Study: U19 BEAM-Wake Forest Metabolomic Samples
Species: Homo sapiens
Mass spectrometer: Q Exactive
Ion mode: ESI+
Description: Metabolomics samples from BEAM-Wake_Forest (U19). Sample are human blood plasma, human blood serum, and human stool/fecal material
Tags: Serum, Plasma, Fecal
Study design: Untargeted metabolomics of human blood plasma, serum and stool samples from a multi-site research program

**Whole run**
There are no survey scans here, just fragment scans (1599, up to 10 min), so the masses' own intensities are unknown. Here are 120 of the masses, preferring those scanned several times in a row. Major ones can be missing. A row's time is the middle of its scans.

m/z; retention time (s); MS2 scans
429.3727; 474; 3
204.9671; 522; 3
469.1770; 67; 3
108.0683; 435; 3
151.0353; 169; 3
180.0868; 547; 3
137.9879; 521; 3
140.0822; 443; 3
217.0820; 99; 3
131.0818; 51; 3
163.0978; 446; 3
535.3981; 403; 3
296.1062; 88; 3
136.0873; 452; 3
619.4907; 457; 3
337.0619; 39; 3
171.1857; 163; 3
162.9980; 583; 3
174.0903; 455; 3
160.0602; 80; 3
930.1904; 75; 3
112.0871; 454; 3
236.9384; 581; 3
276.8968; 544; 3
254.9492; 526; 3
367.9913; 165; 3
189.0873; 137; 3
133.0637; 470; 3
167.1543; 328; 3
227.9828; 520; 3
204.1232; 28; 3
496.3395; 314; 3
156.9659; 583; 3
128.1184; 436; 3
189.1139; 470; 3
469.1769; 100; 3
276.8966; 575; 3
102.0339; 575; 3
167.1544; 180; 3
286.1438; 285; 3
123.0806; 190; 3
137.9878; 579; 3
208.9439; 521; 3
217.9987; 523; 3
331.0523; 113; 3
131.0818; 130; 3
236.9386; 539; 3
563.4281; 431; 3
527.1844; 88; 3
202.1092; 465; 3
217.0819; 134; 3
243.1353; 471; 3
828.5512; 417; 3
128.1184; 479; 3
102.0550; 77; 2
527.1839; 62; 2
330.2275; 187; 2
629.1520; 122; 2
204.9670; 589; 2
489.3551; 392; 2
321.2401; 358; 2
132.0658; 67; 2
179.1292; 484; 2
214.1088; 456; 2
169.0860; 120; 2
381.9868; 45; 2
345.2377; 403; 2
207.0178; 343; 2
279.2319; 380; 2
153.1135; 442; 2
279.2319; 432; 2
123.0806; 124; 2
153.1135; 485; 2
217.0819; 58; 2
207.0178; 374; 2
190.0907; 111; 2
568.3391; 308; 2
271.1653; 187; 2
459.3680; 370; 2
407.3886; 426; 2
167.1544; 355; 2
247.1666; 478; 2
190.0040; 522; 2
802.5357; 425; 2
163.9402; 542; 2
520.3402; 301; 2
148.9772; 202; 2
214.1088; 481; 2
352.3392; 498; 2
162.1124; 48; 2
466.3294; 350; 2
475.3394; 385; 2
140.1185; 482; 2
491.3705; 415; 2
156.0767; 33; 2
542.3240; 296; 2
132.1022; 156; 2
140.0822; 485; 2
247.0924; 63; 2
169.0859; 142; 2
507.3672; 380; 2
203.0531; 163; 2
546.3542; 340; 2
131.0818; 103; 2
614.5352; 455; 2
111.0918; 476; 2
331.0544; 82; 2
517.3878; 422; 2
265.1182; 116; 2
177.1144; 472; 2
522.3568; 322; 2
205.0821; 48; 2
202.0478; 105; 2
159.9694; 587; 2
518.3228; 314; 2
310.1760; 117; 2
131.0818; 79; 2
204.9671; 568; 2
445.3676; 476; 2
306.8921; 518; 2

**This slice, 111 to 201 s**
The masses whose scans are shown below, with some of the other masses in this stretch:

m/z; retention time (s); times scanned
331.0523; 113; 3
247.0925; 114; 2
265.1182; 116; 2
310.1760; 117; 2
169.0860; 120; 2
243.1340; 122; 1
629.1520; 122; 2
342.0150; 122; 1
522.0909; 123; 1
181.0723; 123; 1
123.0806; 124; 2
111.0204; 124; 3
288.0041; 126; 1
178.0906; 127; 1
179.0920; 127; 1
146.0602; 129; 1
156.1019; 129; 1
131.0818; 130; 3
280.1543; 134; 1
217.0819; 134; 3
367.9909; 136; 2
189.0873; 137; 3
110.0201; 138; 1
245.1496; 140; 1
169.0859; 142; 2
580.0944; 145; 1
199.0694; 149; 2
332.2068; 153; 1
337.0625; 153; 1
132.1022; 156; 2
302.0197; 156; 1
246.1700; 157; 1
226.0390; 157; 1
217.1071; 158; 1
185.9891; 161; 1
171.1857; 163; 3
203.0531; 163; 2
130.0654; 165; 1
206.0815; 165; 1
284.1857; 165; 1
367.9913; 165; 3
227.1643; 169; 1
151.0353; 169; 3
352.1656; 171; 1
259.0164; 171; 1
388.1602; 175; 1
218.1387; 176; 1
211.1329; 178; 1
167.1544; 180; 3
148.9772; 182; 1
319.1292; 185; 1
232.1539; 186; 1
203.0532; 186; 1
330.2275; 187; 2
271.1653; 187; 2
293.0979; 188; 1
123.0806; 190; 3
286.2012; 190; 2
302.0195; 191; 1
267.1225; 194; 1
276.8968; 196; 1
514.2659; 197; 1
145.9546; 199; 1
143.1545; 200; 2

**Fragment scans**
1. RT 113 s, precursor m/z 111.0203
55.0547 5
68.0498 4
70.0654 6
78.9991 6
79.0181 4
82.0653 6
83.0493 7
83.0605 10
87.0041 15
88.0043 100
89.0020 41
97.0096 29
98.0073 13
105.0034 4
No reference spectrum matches. No formula scored well.

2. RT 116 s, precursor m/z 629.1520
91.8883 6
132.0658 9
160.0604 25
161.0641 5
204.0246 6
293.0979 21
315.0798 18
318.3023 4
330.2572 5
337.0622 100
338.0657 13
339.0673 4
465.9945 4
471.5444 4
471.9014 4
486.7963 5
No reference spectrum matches. No formula scored well. Small ions: 160.0604 C6H10NO4+, 132.0658 C5H10NO3+.

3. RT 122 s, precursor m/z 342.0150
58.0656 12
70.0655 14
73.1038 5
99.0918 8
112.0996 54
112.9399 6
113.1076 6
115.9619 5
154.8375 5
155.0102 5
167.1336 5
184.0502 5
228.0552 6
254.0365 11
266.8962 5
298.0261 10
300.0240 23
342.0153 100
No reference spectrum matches. No formula scored well. Losses from the precursor: CO2 to 298.0261. Small ions: 113.1076 C6H13N2+, 99.0918 C5H11N2+, 70.0655 C4H8N+, 58.0656 C3H8N+.

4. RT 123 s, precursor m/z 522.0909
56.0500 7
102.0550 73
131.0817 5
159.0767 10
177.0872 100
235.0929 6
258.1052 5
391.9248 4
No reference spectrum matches. No formula scored well. Small ions: 159.0767 C6H11N2O3+, 102.0550 C4H8NO2+, 56.0500 C3H6N+.

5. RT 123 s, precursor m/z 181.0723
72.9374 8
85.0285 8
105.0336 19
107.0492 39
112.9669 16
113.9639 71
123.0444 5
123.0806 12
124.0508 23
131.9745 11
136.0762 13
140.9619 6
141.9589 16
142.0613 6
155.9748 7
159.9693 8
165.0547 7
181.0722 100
Ion formula C7H9N4O2+; adduct and structure open. This scan alone may not settle the call.

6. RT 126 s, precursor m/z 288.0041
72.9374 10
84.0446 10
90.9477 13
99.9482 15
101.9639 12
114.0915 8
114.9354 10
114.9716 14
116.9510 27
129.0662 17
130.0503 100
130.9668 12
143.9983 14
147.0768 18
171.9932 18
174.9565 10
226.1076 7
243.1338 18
Reads as iron adduct ion (FeC8H12N2O6+). Confidence 0.79.

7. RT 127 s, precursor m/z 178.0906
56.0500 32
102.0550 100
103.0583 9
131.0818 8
C7H16NO2S+; most likely C7H15NO2S as [M+H]+. No structure assigned. Confidence 0.89. Likely class: Carboxylic acids and derivatives.
Peak assignments:
  56.0500 C3H6N+ (C4H10O2S lost)
  102.0550 C4H8NO2+ (C3H8S lost)

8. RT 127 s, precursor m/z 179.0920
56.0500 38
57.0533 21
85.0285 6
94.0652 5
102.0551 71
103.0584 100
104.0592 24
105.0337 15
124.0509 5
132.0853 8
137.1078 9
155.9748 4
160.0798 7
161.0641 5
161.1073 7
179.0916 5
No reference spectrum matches. No formula scored well. Small ions: 124.0509 C5H6N3O+, 102.0551 C4H8NO2+, 94.0652 C6H8N+, 56.0500 C3H6N+.

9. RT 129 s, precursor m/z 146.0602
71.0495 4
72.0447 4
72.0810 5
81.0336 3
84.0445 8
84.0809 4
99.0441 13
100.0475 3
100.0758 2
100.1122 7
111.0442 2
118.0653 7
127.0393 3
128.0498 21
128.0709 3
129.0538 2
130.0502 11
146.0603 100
Tentative composition C9H8NO+.

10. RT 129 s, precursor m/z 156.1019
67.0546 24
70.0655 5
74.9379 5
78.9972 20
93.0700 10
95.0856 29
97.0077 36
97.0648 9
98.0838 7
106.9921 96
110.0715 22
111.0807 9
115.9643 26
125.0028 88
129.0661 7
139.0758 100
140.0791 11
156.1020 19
Ion formula C8H14NO2+; adduct and structure open. Much of the strong signal is not assigned to this ion.

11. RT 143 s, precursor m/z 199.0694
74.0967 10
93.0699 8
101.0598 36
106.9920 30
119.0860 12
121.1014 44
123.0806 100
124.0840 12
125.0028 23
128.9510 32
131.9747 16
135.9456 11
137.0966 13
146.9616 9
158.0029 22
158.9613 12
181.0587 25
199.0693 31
Tentative composition C6H12N2NaO4+. This ion alone may not settle the call. Much of the strong signal is not assigned to this ion.

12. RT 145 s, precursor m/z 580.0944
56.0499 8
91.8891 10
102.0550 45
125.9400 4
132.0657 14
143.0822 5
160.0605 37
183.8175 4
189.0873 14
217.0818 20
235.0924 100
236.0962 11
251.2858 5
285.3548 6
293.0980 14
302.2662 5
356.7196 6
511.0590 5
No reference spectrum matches. Ranked ion formulas (unconfirmed): C16H28N3O16P2+, score 0.26. Small ions: 160.0605 C6H10NO4+, 132.0657 C5H10NO3+, 102.0550 C4H8NO2+, 56.0499 C3H6N+.

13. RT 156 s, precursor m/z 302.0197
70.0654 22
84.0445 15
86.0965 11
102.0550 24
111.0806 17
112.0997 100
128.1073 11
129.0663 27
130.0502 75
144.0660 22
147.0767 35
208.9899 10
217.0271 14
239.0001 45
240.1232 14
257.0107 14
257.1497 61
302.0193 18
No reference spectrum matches. No formula scored well. Small ions: 144.0660 C6H10NO3+, 130.0502 C5H8NO3+, 86.0965 C5H12N+, 84.0445 C4H6NO+, 70.0654 C4H8N+.

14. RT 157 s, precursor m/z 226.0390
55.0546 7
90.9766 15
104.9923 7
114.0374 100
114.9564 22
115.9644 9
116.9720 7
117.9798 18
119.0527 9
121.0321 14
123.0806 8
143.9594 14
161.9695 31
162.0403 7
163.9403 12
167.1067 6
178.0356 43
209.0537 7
C7H16NOS3+; most likely C7H15NOS3 as [M+H]+. No structure assigned. Confidence 0.91.
Peak assignments:
  55.0546 C4H7+ (C3H9NOS3 lost)
  114.0374 C5H8NS+
  119.0527 C5H11OS+ (C2H5NS2 lost)
  162.0403 C6H12NS2+ (CH4OS lost)
  178.0356 C6H12NOS2+ (CH4S lost)
Structure candidates for C7H15NOS3 [M+H]+, most likely first:
  methyl N-(4-methylsulfinylbutyl)carbamodithioate, CSC(=S)NCCCCS(C)=O (33%)
  other (67%)

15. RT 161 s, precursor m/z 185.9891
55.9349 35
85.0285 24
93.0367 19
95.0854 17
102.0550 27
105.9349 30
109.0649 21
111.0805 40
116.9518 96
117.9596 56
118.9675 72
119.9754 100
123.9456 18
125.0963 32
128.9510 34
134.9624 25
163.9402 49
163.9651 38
Likely inorganic or metal-containing ion. Confidence 0.80.

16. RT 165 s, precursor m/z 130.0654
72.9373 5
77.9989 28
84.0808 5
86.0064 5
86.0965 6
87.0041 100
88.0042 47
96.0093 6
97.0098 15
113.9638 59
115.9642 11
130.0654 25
Tentative composition C9H8N+. This ion alone may not settle the call. Much of the strong signal is not assigned to this ion.

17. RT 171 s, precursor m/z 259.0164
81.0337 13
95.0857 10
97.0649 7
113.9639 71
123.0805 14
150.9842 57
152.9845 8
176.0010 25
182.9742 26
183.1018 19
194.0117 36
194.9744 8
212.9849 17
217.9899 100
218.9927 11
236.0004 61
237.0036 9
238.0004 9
Likely inorganic or metal-containing ion. Confidence 0.80.

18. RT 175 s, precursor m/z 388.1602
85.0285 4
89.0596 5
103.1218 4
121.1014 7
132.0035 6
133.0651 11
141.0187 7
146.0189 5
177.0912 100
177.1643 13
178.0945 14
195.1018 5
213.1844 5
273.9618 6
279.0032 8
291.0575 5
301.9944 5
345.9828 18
C17H26NO9+; most likely C17H22O9 as [M+NH4]+. No structure assigned. Confidence 0.97.
Peak assignments:
  85.0285 C4H5O2+
  89.0596 C4H9O2+
  121.1014 C9H13+
  133.0651 C9H9O+
  141.0187 C6H5O4+
  177.0912 C11H13O2+
  177.1643 C13H21+
  195.1018 C11H15O3+ (C6H11NO6 lost)
Structure candidates for C17H22O9 [M+NH4]+, most likely first:
  5-(4'-hydroxyphenyl)-valeric acid-O-glucuronide, O=C(CCCCc1ccc(O)cc1)OC1OC(C(=O)O)C(O)C(O)C1O (21%)
  4-Hydroxy-5-(phenyl)-valeric acid-O-glucuronide, O=C(CCC(O)Cc1ccccc1)OC1OC(C(=O)O)C(O)C(O)C1O (4%)
  other (75%)

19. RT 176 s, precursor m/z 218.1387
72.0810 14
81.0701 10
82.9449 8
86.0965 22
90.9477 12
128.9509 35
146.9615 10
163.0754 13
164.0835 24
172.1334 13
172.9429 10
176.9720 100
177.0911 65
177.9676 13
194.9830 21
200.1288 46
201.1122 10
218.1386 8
Tentative composition C10H20NO4+. Much of the strong signal is not assigned to this ion.

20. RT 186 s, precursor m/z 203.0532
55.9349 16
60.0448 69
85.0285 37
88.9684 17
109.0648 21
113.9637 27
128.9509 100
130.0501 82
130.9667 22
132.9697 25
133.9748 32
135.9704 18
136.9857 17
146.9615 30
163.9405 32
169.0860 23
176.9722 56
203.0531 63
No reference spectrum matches. No formula scored well. Small ions: 130.0501 C5H8NO3+, 85.0285 C4H5O2+, 60.0448 C2H6NO+.

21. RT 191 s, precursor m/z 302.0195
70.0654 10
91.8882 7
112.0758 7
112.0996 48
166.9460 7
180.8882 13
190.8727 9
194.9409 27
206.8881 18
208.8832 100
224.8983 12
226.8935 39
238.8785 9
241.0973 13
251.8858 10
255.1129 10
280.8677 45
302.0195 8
Likely inorganic or metal-containing ion. Confidence 0.65.

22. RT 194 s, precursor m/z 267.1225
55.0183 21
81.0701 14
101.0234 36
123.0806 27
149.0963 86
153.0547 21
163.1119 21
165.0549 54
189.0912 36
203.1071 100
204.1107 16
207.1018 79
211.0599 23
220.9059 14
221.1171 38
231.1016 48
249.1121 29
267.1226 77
Tentative composition C14H19O5+. Confidence 0.79.
Peak assignments:
  55.0183 C3H3O+
  81.0701 C6H9+ (C8H10O5 lost)
  101.0234 C4H5O3+ (C10H14O2 lost)
  123.0806 C8H11O+ (C6H8O4 lost)
  149.0963 C10H13O+ (C4H6O4 lost)
  153.0547 C8H9O3+ (C6H10O2 lost)
  163.1119 C11H15O+ (C3H4O4 lost)
  165.0549 C9H9O3+ (C5H10O2 lost)
  189.0912 C12H13O2+ (C2H6O3 lost)
  203.1071 C13H15O2+ (CH2O2 + H2O lost)
  207.1018 C12H15O3+ (C2H4O2 lost)
  211.0599 C10H11O5+ (C4H8 lost)
  221.1171 C13H17O3+ (CH2O2 lost)
  231.1016 C14H15O3+ (2 H2O lost)
  249.1121 C14H17O4+ (H2O lost)
  267.1226 C14H19O5+ precursor

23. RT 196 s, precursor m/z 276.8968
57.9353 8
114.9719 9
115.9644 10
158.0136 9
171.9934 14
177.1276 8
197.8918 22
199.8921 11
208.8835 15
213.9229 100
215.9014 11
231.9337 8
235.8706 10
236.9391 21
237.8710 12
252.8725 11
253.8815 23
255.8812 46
Likely inorganic or metal-containing ion. Confidence 0.65.

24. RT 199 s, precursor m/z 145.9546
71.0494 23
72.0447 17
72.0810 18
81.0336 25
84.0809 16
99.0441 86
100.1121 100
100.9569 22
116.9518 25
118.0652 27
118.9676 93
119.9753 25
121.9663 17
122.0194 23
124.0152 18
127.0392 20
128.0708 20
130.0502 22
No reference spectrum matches. No formula scored well.

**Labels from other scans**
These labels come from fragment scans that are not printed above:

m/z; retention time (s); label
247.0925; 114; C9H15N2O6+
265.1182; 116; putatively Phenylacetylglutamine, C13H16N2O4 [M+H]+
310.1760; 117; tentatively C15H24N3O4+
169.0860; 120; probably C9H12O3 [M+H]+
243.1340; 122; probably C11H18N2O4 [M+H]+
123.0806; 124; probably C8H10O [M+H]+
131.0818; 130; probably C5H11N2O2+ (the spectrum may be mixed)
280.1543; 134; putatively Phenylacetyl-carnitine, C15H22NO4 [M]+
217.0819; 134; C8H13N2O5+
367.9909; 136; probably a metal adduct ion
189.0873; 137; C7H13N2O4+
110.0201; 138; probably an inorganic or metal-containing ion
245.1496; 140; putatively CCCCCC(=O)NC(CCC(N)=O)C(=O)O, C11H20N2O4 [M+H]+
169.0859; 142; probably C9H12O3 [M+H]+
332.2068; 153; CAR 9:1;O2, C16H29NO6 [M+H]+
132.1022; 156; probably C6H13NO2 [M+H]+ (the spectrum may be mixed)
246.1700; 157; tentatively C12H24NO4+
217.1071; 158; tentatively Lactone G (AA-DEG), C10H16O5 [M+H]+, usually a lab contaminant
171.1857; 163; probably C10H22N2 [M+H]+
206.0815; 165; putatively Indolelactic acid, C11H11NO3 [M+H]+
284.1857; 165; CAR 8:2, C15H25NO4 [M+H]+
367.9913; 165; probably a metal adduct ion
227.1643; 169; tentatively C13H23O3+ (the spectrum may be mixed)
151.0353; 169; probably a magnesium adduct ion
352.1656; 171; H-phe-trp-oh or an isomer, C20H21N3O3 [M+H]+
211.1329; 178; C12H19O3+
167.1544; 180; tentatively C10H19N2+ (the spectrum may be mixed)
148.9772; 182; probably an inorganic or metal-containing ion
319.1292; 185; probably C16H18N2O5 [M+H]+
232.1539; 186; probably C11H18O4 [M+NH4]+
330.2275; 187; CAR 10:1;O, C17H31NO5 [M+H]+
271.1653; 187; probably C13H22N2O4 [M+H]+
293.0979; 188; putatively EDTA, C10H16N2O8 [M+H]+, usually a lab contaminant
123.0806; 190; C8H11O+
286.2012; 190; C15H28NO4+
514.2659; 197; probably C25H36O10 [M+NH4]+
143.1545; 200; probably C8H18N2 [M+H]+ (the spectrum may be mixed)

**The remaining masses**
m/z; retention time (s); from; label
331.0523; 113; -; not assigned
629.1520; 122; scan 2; not assigned
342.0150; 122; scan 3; not assigned
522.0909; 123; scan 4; not assigned
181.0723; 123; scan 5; probably C7H9N4O2+
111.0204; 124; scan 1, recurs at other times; not assigned (perhaps background, or a peak's tail)
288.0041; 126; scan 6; probably an iron adduct ion
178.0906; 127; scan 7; probably C7H15NO2S [M+H]+
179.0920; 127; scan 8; not assigned
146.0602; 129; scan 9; tentatively C9H8NO+
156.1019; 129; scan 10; probably C8H14NO2+ (the spectrum may be mixed)
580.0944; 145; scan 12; not assigned
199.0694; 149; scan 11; tentatively C6H12N2NaO4+ (the spectrum may be mixed)
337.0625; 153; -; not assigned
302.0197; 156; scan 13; not assigned
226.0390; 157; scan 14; probably C7H15NOS3 [M+H]+
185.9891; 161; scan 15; probably an inorganic or metal-containing ion
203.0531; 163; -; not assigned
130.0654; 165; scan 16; tentatively C9H8N+ (the spectrum may be mixed)
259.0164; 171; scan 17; probably an inorganic or metal-containing ion
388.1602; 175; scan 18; probably C17H22O9 [M+NH4]+
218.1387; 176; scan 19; tentatively C10H20NO4+ (the spectrum may be mixed)
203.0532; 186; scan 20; not assigned
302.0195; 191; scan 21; probably an inorganic or metal-containing ion
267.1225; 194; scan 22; tentatively C14H19O5+
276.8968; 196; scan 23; probably an inorganic or metal-containing ion
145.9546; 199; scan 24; not assigned